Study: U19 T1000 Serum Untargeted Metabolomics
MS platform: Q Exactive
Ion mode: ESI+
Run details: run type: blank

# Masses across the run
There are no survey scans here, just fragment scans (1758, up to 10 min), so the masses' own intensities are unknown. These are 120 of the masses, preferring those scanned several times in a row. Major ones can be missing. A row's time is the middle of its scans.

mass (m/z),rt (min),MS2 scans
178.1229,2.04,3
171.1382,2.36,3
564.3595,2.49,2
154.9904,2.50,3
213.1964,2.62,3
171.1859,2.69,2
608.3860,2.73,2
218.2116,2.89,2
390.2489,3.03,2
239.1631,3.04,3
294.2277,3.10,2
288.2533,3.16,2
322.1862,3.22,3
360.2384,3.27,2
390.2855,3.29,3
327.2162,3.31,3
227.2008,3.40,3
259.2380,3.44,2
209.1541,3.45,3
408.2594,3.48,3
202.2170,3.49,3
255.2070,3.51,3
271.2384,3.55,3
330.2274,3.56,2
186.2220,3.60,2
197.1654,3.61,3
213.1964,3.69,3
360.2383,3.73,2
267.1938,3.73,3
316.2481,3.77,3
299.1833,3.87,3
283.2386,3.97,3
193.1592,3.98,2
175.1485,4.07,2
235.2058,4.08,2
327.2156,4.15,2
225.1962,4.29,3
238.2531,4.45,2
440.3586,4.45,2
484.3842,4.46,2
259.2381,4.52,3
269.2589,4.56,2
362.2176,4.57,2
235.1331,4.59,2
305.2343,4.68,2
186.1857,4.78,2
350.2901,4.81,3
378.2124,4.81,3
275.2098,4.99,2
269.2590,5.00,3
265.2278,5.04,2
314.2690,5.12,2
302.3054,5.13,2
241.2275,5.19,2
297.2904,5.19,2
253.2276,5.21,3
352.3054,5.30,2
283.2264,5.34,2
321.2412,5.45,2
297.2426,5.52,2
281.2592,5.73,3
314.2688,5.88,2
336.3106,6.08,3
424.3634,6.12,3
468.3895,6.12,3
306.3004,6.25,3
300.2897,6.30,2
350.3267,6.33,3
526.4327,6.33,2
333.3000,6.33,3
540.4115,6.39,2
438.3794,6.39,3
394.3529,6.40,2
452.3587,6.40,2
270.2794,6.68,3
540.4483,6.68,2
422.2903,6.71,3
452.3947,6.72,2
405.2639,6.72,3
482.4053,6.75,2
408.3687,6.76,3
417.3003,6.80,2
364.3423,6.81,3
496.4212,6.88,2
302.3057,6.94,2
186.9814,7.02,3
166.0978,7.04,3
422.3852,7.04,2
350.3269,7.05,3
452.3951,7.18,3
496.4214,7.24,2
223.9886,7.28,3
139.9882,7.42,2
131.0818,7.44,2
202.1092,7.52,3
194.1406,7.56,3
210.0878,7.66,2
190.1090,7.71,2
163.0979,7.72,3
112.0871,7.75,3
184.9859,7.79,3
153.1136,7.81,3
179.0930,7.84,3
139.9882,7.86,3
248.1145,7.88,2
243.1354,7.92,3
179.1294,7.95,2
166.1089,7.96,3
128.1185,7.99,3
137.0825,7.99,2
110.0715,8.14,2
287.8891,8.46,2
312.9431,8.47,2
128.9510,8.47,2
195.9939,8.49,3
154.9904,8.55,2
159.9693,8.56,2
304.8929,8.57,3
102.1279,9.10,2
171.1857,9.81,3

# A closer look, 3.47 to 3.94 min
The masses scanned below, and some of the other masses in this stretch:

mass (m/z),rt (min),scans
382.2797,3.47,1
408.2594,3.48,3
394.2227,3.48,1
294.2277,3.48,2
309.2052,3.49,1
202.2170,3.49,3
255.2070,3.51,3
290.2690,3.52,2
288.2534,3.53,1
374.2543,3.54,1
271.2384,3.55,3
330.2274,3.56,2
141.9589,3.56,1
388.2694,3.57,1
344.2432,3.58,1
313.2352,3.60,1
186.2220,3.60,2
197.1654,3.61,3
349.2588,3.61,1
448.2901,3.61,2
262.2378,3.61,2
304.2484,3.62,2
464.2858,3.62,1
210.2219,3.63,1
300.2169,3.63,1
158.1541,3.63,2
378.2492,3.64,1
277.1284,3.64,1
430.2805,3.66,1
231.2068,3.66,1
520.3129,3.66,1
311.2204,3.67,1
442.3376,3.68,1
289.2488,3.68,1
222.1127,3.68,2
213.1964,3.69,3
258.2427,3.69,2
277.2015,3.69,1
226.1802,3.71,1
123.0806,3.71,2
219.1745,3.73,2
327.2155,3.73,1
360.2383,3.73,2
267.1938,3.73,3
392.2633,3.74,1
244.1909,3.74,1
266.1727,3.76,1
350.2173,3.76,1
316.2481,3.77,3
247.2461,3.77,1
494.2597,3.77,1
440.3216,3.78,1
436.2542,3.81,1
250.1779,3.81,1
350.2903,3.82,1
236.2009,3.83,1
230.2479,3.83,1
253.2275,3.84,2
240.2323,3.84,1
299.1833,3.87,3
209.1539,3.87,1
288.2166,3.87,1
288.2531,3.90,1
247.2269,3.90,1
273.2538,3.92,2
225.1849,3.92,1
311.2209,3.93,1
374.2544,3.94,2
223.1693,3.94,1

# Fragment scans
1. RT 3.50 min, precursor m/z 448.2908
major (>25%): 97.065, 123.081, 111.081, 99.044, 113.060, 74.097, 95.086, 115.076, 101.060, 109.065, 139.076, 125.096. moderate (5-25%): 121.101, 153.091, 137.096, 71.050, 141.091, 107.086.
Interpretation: The ion is C22H42NO8+. (p = 0.97).
Annotated peaks: 153.091 C9H13O2+ | 141.091 C8H13O2+ | 139.076 C8H11O2+ | 137.096 C9H13O+ | 125.096 C8H13O+ | 123.081 C8H11O+ | 115.076 C6H11O2+ | 113.060 C6H9O2+ | 111.081 C7H11O+ | 109.065 C7H9O+ | 107.086 C8H11+ | 101.060 C5H9O2+ | 99.044 C5H7O2+ | 97.065 C6H9O+ | 95.086 C7H11+ | 71.050 C4H7O+

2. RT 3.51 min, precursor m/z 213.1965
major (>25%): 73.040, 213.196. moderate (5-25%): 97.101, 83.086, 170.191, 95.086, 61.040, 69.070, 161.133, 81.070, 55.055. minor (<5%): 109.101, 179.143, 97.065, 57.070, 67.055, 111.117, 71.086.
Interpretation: C12H25N2O+; most likely C12H24N2O as [M+H]+. No structure assigned. (p = 0.90).
Ranked candidates for C12H24N2O [M+H]+: 0.20 C=CCCCCCCCCCNC(N)=O (in silico) | 0.05 5-nonyl-4,5-dihydro-1,3-oxazol-2-amine, CCCCCCCCCC1CN=C(N)O1 | 0.75 other
Annotated peaks: 213.196 precursor | 170.191 C11H24N+ loss of HNCO | 97.101 C7H13+ loss of C5H12N2O | 95.086 C7H11+ loss of C5H14N2O | 83.086 C6H11+ loss of C6H14N2O | 81.070 C6H9+ loss of C6H16N2O | 73.040 C2H5N2O+ loss of C10H20 | 69.070 C5H9+ loss of C7H16N2O | 55.055 C4H7+ loss of C8H18N2O

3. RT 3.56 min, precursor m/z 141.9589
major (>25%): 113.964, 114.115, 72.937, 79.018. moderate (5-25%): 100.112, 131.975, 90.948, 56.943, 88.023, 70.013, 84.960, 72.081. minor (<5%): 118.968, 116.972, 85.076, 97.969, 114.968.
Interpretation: Losses from the precursor: CO to 113.964. No formula scored well. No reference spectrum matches.

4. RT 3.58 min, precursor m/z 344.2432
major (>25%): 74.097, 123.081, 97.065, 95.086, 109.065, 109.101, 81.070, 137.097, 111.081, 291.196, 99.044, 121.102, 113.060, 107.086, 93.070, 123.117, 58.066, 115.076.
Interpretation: Ranked ion formulas (unconfirmed): C18H34NO5+ 0.75. Under C18H34NO5+: fragment formulas: 291.196 C18H27O3+, 137.097 C9H13O+, 123.081 C8H11O+, 115.076 C6H11O2+, 113.060 C6H9O2+, 111.081 C7H11O+, 109.101 C8H13+, 109.065 C7H9O+, 107.086 C8H11+, 99.044 C5H7O2+, 97.065 C6H9O+, 95.086 C7H11+, 93.070 C7H9+, 81.070 C6H9+, 74.097 C4H12N+, 58.066 C3H8N+. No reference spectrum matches.

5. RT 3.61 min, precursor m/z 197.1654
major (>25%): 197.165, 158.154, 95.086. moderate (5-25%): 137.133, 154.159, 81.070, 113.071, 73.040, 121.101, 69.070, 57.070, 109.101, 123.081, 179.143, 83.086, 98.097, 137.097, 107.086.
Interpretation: Tentative composition C11H21N2O+. This scan alone may not settle the call. (p = 0.68).
Annotated peaks: 197.165 precursor | 158.154 C9H20NO+ loss of C2HN | 154.159 C10H20N+ loss of HNCO | 137.133 C10H17+ loss of CH4N2O | 137.097 C9H13O+ loss of C2H8N2 | 123.081 C8H11O+ loss of C3H10N2 | 113.071 C5H9N2O+ loss of C6H12 | 109.101 C8H13+ loss of C3H8N2O | 107.086 C8H11+ loss of C3H10N2O | 98.097 C6H12N+ loss of C5H9NO | 95.086 C7H11+ loss of C4H10N2O | 83.086 C6H11+ loss of C5H10N2O | 81.070 C6H9+ loss of C5H12N2O | 73.040 C2H5N2O+ loss of C9H16 | 69.070 C5H9+ loss of C6H12N2O | 57.070 C4H9+ loss of C7H12N2O

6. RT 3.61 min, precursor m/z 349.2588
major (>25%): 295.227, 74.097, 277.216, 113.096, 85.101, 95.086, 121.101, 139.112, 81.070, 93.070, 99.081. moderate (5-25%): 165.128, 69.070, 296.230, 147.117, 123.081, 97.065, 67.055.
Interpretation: C18H37O6+; most likely C18H36O6 as [M+H]+. No structure assigned. (p = 0.96).
Ranked candidates for C18H36O6 [M+H]+: 0.34 9,10,12,13-Tetrahydroxyoctadecanoic acid, CCCCCC(O)C(O)CC(O)C(O)CCCCCCCC(=O)O | 0.06 Tetrasclerol E, CCCC(O)C(O)CCC(O)C(O)CCCCCCCCC(=O)O | 0.60 other
Annotated peaks: 295.227 C18H31O3+ loss of 3 H2O | 277.216 C18H29O2+ | 165.128 C11H17O+ | 147.117 C11H15+ | 139.112 C9H15O+ | 123.081 C8H11O+ | 113.096 C7H13O+ | 99.081 C6H11O+ | 97.065 C6H9O+ | 95.086 C7H11+ | 93.070 C7H9+ | 85.101 C6H13+ | 81.070 C6H9+ | 69.070 C5H9+ | 67.055 C5H7+

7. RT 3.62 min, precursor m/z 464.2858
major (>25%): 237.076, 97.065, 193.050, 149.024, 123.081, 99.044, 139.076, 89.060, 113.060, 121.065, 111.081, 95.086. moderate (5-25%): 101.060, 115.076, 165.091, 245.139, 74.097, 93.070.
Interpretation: Tentative composition C22H42NO9+. This scan alone may not settle the call. (p = 0.63).
Annotated peaks: 245.139 C12H21O5+ | 237.076 C12H13O5+ | 193.050 C10H9O4+ | 165.091 C10H13O2+ | 149.024 C8H5O3+ | 139.076 C8H11O2+ | 123.081 C8H11O+ | 121.065 C8H9O+ | 115.076 C6H11O2+ | 113.060 C6H9O2+ | 111.081 C7H11O+ | 101.060 C5H9O2+ | 99.044 C5H7O2+ | 97.065 C6H9O+ | 95.086 C7H11+ | 93.070 C7H9+ | 89.060 C4H9O2+

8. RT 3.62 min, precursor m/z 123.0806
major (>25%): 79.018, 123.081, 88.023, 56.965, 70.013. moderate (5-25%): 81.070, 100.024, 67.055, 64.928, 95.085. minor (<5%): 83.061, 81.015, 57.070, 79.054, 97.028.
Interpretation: C8H11O+; most likely C8H10O as [M+H]+. No structure assigned. (p = 0.99).
Annotated peaks: 123.081 precursor | 95.085 C7H11+ loss of CO | 81.070 C6H9+ loss of C2H2O | 79.018 C5H3O+ loss of C3H8 | 67.055 C5H7+ loss of C3H4O

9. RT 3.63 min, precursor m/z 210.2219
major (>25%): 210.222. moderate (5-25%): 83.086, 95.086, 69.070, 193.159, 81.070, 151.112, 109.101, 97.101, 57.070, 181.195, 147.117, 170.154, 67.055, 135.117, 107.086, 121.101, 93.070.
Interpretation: Tentative composition C14H28N+. This ion alone may not settle the call. (p = 0.78).
Annotated peaks: 210.222 precursor | 181.195 C13H25+ loss of CH3N | 109.101 C8H13+ loss of C6H15N | 107.086 C8H11+ | 97.101 C7H13+ loss of C7H15N | 95.086 C7H11+ loss of C7H17N | 93.070 C7H9+ | 83.086 C6H11+ loss of C8H17N | 81.070 C6H9+ loss of C8H19N | 69.070 C5H9+ loss of C9H19N | 67.055 C5H7+ loss of C9H21N | 57.070 C4H9+ loss of C10H19N

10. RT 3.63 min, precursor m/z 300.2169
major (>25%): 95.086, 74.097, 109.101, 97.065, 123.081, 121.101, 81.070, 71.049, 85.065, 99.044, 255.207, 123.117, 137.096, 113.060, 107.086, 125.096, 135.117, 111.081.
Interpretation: The ion is C16H30NO4+. (p = 0.97).
Annotated peaks: 137.096 C9H13O+ loss of C7H17NO3 | 135.117 C10H15+ loss of C6H15NO4 | 125.096 C8H13O+ loss of C8H17NO3 | 123.081 C8H11O+ loss of C8H19NO3 | 113.060 C6H9O2+ loss of C10H21NO2 | 111.081 C7H11O+ loss of C9H19NO3 | 109.101 C8H13+ loss of C8H17NO4 | 107.086 C8H11+ loss of C8H19NO4 | 99.044 C5H7O2+ | 97.065 C6H9O+ | 95.086 C7H11+ | 85.065 C5H9O+ | 81.070 C6H9+ | 71.049 C4H7O+

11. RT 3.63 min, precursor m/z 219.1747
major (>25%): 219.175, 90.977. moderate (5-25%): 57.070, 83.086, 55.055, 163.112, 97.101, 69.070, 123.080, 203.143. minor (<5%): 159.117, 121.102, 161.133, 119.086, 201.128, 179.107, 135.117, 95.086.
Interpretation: The ion is C15H23O+. (p = 1.00).
Annotated peaks: 219.175 precursor | 203.143 C14H19O+ loss of CH4 | 163.112 C11H15O+ loss of C4H8 | 161.133 C12H17+ loss of C3H6O | 159.117 C12H15+ loss of C3H8O | 135.117 C10H15+ loss of C5H8O | 123.080 C8H11O+ loss of C7H12 | 119.086 C9H11+ loss of C6H12O | 97.101 C7H13+ loss of C8H10O | 95.086 C7H11+ loss of C8H12O | 83.086 C6H11+ loss of C9H12O | 69.070 C5H9+ loss of C10H14O | 57.070 C4H9+ loss of C11H14O | 55.055 C4H7+ loss of C11H16O

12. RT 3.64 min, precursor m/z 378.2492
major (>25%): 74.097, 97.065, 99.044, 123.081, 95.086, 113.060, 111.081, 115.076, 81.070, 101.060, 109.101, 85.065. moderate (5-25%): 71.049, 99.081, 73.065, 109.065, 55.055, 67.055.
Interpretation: The ion is C18H36NO7+. (p = 0.96).
Annotated peaks: 123.081 C8H11O+ | 115.076 C6H11O2+ | 113.060 C6H9O2+ | 111.081 C7H11O+ | 109.101 C8H13+ | 109.065 C7H9O+ | 101.060 C5H9O2+ | 99.081 C6H11O+ | 99.044 C5H7O2+ | 97.065 C6H9O+ | 95.086 C7H11+ | 85.065 C5H9O+ | 81.070 C6H9+ | 73.065 C4H9O+ | 71.049 C4H7O+ | 67.055 C5H7+ | 55.055 C4H7+

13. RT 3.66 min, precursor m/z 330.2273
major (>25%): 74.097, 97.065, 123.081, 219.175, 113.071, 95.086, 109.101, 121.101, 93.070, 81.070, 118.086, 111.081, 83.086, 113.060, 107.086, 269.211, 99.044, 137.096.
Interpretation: Tentative composition C17H32NO5+. (p = 0.79).
Annotated peaks: 269.211 C16H29O3+ loss of CH3NO2 | 219.175 C15H23O+ | 137.096 C9H13O+ loss of C8H19NO4 | 123.081 C8H11O+ | 113.060 C6H9O2+ | 111.081 C7H11O+ | 109.101 C8H13+ | 107.086 C8H11+ | 99.044 C5H7O2+ | 97.065 C6H9O+ | 95.086 C7H11+ | 93.070 C7H9+ | 83.086 C6H11+ | 81.070 C6H9+

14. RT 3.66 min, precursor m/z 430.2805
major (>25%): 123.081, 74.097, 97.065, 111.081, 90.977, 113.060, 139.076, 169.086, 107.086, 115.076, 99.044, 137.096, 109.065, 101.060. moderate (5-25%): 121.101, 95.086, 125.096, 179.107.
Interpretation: Tentative composition C22H40NO7+. (p = 0.80).
Annotated peaks: 179.107 C11H15O2+ | 169.086 C9H13O3+ | 139.076 C8H11O2+ | 137.096 C9H13O+ | 125.096 C8H13O+ | 123.081 C8H11O+ | 115.076 C6H11O2+ | 113.060 C6H9O2+ | 111.081 C7H11O+ | 109.065 C7H9O+ | 107.086 C8H11+ | 101.060 C5H9O2+ | 99.044 C5H7O2+ | 97.065 C6H9O+ | 95.086 C7H11+

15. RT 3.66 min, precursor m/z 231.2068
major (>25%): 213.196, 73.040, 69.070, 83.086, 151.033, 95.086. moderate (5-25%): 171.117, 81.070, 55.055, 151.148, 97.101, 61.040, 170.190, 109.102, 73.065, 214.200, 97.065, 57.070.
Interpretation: C12H27N2O2+; most likely C12H26N2O2 as [M+H]+. No structure assigned. (p = 0.97).
Annotated peaks: 213.196 C12H25N2O+ loss of H2O | 170.190 C11H24N+ loss of CH3NO2 | 151.148 C11H19+ | 109.102 C8H13+ | 97.101 C7H13+ loss of C5H14N2O2 | 97.065 C6H9O+ | 95.086 C7H11+ | 83.086 C6H11+ loss of C6H16N2O2 | 81.070 C6H9+ | 73.065 C4H9O+ loss of C8H18N2O | 73.040 C2H5N2O+ loss of C10H22O | 69.070 C5H9+ loss of C7H18N2O2 | 57.070 C4H9+ loss of C8H18N2O2 | 55.055 C4H7+ loss of C8H20N2O2

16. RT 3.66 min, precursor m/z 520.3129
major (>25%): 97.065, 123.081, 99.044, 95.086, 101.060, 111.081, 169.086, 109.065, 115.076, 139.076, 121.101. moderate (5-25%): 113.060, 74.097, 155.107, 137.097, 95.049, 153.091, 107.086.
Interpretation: By mass alone: 137.097 C9H13O+, 107.086 C8H11+, 95.086 C7H11+, 74.097 C4H12N+. Ranked ion formulas (unconfirmed): C25H46NO10+ 0.39. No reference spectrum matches.

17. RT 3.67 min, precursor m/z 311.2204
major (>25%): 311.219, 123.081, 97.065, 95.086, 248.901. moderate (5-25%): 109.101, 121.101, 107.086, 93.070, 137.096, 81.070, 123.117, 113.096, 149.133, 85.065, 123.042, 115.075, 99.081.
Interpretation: By mass alone: 149.133 C11H17+, 109.101 C8H13+, 107.086 C8H11+, 95.086 C7H11+, 93.070 C7H9+, 81.070 C6H9+. No formula scored well. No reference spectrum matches.

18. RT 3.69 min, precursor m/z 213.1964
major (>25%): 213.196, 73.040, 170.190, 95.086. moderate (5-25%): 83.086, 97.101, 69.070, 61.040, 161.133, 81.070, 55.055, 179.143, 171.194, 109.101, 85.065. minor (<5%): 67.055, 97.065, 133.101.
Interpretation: Comes out with scan 15, and the two masses fit one molecule, C12H26N2O2, as [M+H]+ there and [M+H-H2O]+ here. So this ion is probably C12H25N2O+.
Ranked candidates for C12H24N2O [M+H]+: 0.20 C=CCCCCCCCCCNC(N)=O (in silico) | 0.80 other
Annotated peaks: 213.196 precursor | 170.190 C11H24N+ loss of HNCO | 109.101 C8H13+ loss of C4H12N2O | 97.101 C7H13+ loss of C5H12N2O | 97.065 C6H9O+ loss of C6H16N2 | 95.086 C7H11+ loss of C5H14N2O | 85.065 C5H9O+ loss of C7H16N2 | 83.086 C6H11+ loss of C6H14N2O | 81.070 C6H9+ loss of C6H16N2O | 73.040 C2H5N2O+ loss of C10H20 | 69.070 C5H9+ loss of C7H16N2O | 67.055 C5H7+ loss of C7H18N2O | 55.055 C4H7+ loss of C8H18N2O

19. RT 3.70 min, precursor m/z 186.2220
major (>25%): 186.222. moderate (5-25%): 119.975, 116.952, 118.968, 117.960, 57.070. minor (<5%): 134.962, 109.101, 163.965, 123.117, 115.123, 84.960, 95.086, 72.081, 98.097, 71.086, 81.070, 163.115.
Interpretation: Tentative composition C12H28N+.

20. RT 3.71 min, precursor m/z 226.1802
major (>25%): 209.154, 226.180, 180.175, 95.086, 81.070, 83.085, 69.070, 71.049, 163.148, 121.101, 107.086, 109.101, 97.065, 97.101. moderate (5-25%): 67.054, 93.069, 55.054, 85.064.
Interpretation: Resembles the [M+H-H2O]+ spectrum of FA 13:1;O2 (m/z 227.1642); the precursor differs by +HN -O. That gives C13H24NO2+. The scaffold is a hypothesis.
Annotated peaks: 226.180 precursor | 180.175 C12H22N+ loss of CH2O2 | 163.148 C12H19+ loss of CH5NO2 | 109.101 C8H13+ loss of C5H11NO2 | 107.086 C8H11+ loss of C5H13NO2 | 97.101 C7H13+ loss of C6H11NO2 | 97.065 C6H9O+ loss of C7H15NO | 95.086 C7H11+ loss of C6H13NO2 | 93.069 C7H9+ loss of C6H15NO2 | 85.064 C5H9O+ loss of C8H15NO | 83.085 C6H11+ loss of C7H13NO2 | 81.070 C6H9+ loss of C7H15NO2 | 71.049 C4H7O+ loss of C9H17NO | 69.070 C5H9+ loss of C8H15NO2 | 67.054 C5H7+ loss of C8H17NO2 | 55.054 C4H7+ loss of C9H17NO2

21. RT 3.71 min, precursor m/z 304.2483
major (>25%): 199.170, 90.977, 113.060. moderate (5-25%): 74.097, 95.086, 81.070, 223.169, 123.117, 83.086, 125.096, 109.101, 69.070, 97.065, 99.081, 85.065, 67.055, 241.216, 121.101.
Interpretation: Tentative composition C16H34NO4+. (p = 0.78).
Annotated peaks: 241.216 C15H29O2+ loss of CH5NO2 | 223.169 C14H23O2+ | 199.170 C12H23O2+ loss of C4H11NO2 | 125.096 C8H13O+ | 113.060 C6H9O2+ | 109.101 C8H13+ | 99.081 C6H11O+ | 97.065 C6H9O+ | 95.086 C7H11+ | 85.065 C5H9O+ | 83.086 C6H11+ | 81.070 C6H9+ | 69.070 C5H9+ | 67.055 C5H7+

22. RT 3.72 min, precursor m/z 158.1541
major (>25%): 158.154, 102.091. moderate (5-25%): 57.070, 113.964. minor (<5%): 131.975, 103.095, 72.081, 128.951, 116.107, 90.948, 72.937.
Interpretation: The ion is C9H20NO+. This scan alone may not settle the call. (p = 0.98).
Annotated peaks: 158.154 precursor | 102.091 C5H12NO+ loss of C4H8 | 57.070 C4H9+ loss of C5H11NO

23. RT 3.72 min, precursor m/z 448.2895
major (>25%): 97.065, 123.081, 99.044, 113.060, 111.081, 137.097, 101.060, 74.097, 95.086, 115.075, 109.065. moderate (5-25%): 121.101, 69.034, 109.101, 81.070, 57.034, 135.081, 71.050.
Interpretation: The ion is C22H42NO8+. (p = 0.97).
Annotated peaks: 137.097 C9H13O+ | 135.081 C9H11O+ | 123.081 C8H11O+ | 115.075 C6H11O2+ | 113.060 C6H9O2+ | 111.081 C7H11O+ | 109.101 C8H13+ | 109.065 C7H9O+ | 101.060 C5H9O2+ | 99.044 C5H7O2+ | 97.065 C6H9O+ | 95.086 C7H11+ | 81.070 C6H9+ | 71.050 C4H7O+ | 69.034 C4H5O+ | 57.034 C3H5O+

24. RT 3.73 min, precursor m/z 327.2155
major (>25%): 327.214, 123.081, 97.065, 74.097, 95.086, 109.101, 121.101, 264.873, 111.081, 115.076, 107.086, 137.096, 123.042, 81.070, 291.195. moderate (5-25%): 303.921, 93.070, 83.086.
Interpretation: Losses from the precursor: 2 H2O to 291.195. By mass alone: 109.101 C8H13+, 107.086 C8H11+, 95.086 C7H11+, 93.070 C7H9+, 83.086 C6H11+, 81.070 C6H9+, 74.097 C4H12N+. No formula scored well. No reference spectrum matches.

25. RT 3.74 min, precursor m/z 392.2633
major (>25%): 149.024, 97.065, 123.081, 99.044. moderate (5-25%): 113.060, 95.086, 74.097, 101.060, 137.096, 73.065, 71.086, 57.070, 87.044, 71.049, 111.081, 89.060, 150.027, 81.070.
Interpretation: The ion is C19H38NO7+. (p = 0.95).
Annotated peaks: 149.024 C8H5O3+ | 137.096 C9H13O+ | 123.081 C8H11O+ | 113.060 C6H9O2+ | 111.081 C7H11O+ | 101.060 C5H9O2+ | 99.044 C5H7O2+ | 97.065 C6H9O+ | 95.086 C7H11+ | 89.060 C4H9O2+ | 87.044 C4H7O2+ | 81.070 C6H9+ | 73.065 C4H9O+ | 71.086 C5H11+ | 71.049 C4H7O+ | 57.070 C4H9+

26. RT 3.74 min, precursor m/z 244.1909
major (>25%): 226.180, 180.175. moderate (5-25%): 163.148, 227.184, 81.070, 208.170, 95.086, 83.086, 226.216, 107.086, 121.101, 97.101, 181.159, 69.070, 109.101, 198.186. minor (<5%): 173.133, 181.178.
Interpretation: C13H26NO3+; most likely C13H25NO3 as [M+H]+. No structure assigned. (p = 0.97). Likely class: Fatty Acyls.
Ranked candidates for C13H25NO3 [M+H]+: 0.21 13-amino-13-oxotridecanoic acid, NC(=O)CCCCCCCCCCCC(=O)O (in silico) | 0.79 other
Annotated peaks: 226.180 C13H24NO2+ loss of H2O | 208.170 C13H22NO+ loss of 2 H2O | 198.186 C12H24NO+ loss of CH2O2 | 181.159 C12H21O+ loss of CH5NO2 | 180.175 C12H22N+ loss of CH2O2 + H2O | 173.133 C13H17+ | 163.148 C12H19+ | 109.101 C8H13+ loss of C5H13NO3 | 107.086 C8H11+ | 97.101 C7H13+ loss of C6H13NO3 | 95.086 C7H11+ loss of C6H15NO3 | 83.086 C6H11+ loss of C7H15NO3 | 81.070 C6H9+ loss of C7H17NO3 | 69.070 C5H9+ loss of C8H17NO3

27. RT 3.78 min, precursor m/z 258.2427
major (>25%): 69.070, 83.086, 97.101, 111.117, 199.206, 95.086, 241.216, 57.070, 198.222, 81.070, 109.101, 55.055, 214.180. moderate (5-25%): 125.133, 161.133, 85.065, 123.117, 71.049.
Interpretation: The ion is C15H32NO2+. (p = 1.00).
Annotated peaks: 241.216 C15H29O2+ loss of NH3 | 214.180 C12H24NO2+ loss of C3H8 | 199.206 C13H27O+ loss of C2H5NO | 198.222 C13H28N+ loss of C2H4O2 | 125.133 C9H17+ loss of C6H15NO2 | 111.117 C8H15+ loss of C7H17NO2 | 109.101 C8H13+ | 97.101 C7H13+ loss of C8H19NO2 | 95.086 C7H11+ | 85.065 C5H9O+ loss of C10H23NO | 83.086 C6H11+ loss of C9H21NO2 | 81.070 C6H9+ | 71.049 C4H7O+ loss of C11H25NO | 69.070 C5H9+ loss of C10H23NO2 | 57.070 C4H9+ | 55.055 C4H7+

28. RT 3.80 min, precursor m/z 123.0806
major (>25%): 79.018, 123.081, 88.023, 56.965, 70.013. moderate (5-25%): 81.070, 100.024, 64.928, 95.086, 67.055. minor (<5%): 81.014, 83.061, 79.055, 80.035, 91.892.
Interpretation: C8H11O+; most likely C8H10O as [M+H]+. No structure assigned. (p = 0.99).
Annotated peaks: 123.081 precursor | 95.086 C7H11+ loss of CO | 81.070 C6H9+ loss of C2H2O | 79.018 C5H3O+ loss of C3H8 | 67.055 C5H7+ loss of C3H4O

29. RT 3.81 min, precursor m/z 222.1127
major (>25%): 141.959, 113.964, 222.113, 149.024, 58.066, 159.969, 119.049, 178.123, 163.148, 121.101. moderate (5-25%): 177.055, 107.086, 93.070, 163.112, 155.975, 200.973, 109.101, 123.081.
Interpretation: The ion is C12H16NO3+. (p = 1.00).
Annotated peaks: 222.113 precursor | 178.123 C11H16NO+ loss of CO2 | 177.055 C10H9O3+ loss of C2H7N | 163.112 C11H15O+ loss of CHNO2 | 149.024 C8H5O3+ loss of C4H11N | 123.081 C8H11O+ loss of C4H5NO2 | 119.049 C8H7O+ loss of C4H9NO2 | 109.101 C8H13+ loss of C4H3NO3 | 107.086 C8H11+ loss of C4H5NO3 | 93.070 C7H9+ loss of C5H7NO3 | 58.066 C3H8N+ loss of C9H8O3

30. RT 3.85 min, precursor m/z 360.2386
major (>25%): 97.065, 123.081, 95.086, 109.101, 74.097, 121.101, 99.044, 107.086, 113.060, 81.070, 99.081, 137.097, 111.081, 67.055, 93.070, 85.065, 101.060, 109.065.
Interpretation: The ion is C18H34NO6+. (p = 0.93).
Annotated peaks: 137.097 C9H13O+ | 123.081 C8H11O+ | 113.060 C6H9O2+ | 111.081 C7H11O+ | 109.101 C8H13+ | 109.065 C7H9O+ | 107.086 C8H11+ | 101.060 C5H9O2+ | 99.081 C6H11O+ | 99.044 C5H7O2+ | 97.065 C6H9O+ | 95.086 C7H11+ | 93.070 C7H9+ | 85.065 C5H9O+ | 81.070 C6H9+ | 67.055 C5H7+

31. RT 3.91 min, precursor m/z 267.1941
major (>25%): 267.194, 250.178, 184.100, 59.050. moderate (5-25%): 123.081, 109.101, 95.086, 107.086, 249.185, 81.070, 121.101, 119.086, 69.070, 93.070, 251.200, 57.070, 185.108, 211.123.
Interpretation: Tentative composition C14H28NaO3+. This ion alone may not settle the call. (p = 0.70).
Annotated peaks: 267.194 precursor | 123.081 C8H11O+ | 119.086 C9H11+ | 109.101 C8H13+ | 107.086 C8H11+ | 95.086 C7H11+ | 93.070 C7H9+ | 81.070 C6H9+ | 69.070 C5H9+ loss of C9H19NaO3 | 59.050 C3H7O+ | 57.070 C4H9+

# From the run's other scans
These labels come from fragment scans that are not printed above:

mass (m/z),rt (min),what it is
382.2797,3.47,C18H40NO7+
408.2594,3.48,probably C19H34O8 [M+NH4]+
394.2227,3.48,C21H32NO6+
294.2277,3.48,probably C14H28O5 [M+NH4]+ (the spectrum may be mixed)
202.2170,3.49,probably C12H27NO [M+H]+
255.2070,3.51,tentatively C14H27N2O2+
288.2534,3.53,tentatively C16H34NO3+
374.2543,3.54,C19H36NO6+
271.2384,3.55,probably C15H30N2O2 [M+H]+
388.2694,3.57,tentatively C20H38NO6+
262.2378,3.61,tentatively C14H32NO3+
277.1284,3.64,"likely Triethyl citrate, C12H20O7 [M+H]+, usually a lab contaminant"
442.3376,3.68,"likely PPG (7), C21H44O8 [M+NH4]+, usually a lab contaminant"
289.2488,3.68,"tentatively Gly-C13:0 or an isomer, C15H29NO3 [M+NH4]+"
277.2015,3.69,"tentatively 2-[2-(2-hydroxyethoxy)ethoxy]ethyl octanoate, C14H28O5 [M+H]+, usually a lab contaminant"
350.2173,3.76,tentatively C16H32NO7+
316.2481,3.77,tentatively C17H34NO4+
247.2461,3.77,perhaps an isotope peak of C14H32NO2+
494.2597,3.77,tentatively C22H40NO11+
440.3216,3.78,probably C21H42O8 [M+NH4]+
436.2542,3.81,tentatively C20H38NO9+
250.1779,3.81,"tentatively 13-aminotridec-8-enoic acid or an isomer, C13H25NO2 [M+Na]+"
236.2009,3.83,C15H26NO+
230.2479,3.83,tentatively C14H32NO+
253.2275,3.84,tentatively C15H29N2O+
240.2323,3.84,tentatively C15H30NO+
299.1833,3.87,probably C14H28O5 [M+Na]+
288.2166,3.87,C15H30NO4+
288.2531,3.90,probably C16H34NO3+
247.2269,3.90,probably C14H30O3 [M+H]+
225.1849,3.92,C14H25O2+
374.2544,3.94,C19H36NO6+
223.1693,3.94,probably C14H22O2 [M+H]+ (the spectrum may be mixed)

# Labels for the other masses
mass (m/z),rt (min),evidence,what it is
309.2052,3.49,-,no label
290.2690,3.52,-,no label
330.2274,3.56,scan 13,tentatively C17H32NO5+
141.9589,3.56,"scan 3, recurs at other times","no label (perhaps background, or a peak's tail)"
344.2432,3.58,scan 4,no label
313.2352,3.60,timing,probably [M+H-2H2O]+ of the molecule that gives 349.2588 (C18H36O6)
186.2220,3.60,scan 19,tentatively C12H28N+
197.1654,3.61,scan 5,tentatively C11H21N2O+
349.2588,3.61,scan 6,probably C18H36O6 [M+H]+
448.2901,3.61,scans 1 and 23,C22H42NO8+
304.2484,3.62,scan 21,tentatively C16H34NO4+
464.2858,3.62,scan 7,tentatively C22H42NO9+
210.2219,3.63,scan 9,tentatively C14H28N+
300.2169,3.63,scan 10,C16H30NO4+
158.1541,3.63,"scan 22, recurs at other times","probably C9H20NO+ (perhaps background, or a peak's tail)"
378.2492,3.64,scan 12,C18H36NO7+
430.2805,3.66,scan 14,tentatively C22H40NO7+
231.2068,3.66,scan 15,probably C12H26N2O2 [M+H]+
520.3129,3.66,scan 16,no label
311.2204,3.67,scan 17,no label
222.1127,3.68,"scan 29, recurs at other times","C12H16NO3+ (perhaps background, or a peak's tail)"
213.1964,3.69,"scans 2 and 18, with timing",probably [M+H-H2O]+ of the molecule that gives 231.2068 (C12H26N2O2)
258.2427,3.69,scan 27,C15H32NO2+
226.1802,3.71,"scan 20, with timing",probably [M+H-H2O]+ of the molecule that gives 244.1909 (C13H25NO3)
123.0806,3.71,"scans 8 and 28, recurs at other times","probably C8H10O [M+H]+ (perhaps background, or a peak's tail)"
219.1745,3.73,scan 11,C15H23O+
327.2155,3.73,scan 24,no label
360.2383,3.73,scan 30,C18H34NO6+
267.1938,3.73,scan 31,tentatively C14H28NaO3+
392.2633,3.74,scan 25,C19H38NO7+
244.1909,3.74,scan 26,probably C13H25NO3 [M+H]+
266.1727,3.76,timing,probably [M+Na]+ of the molecule that gives 244.1909 (C13H25NO3)
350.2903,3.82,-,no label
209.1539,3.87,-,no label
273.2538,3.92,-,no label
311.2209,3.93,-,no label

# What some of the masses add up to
- At 3.61 min, 2 masses probably come from one molecule, C18H36O6: 349.2588 [M+H]+ and 313.2352 [M+H-2H2O]+.
- At 3.66 min, 2 masses probably come from one molecule, C12H26N2O2: 231.2068 [M+H]+ and 213.1964 [M+H-H2O]+.
- At 3.74 min, 3 masses probably come from one molecule, C13H25NO3: 244.1909 [M+H]+, 266.1727 [M+Na]+ and 226.1802 [M+H-H2O]+.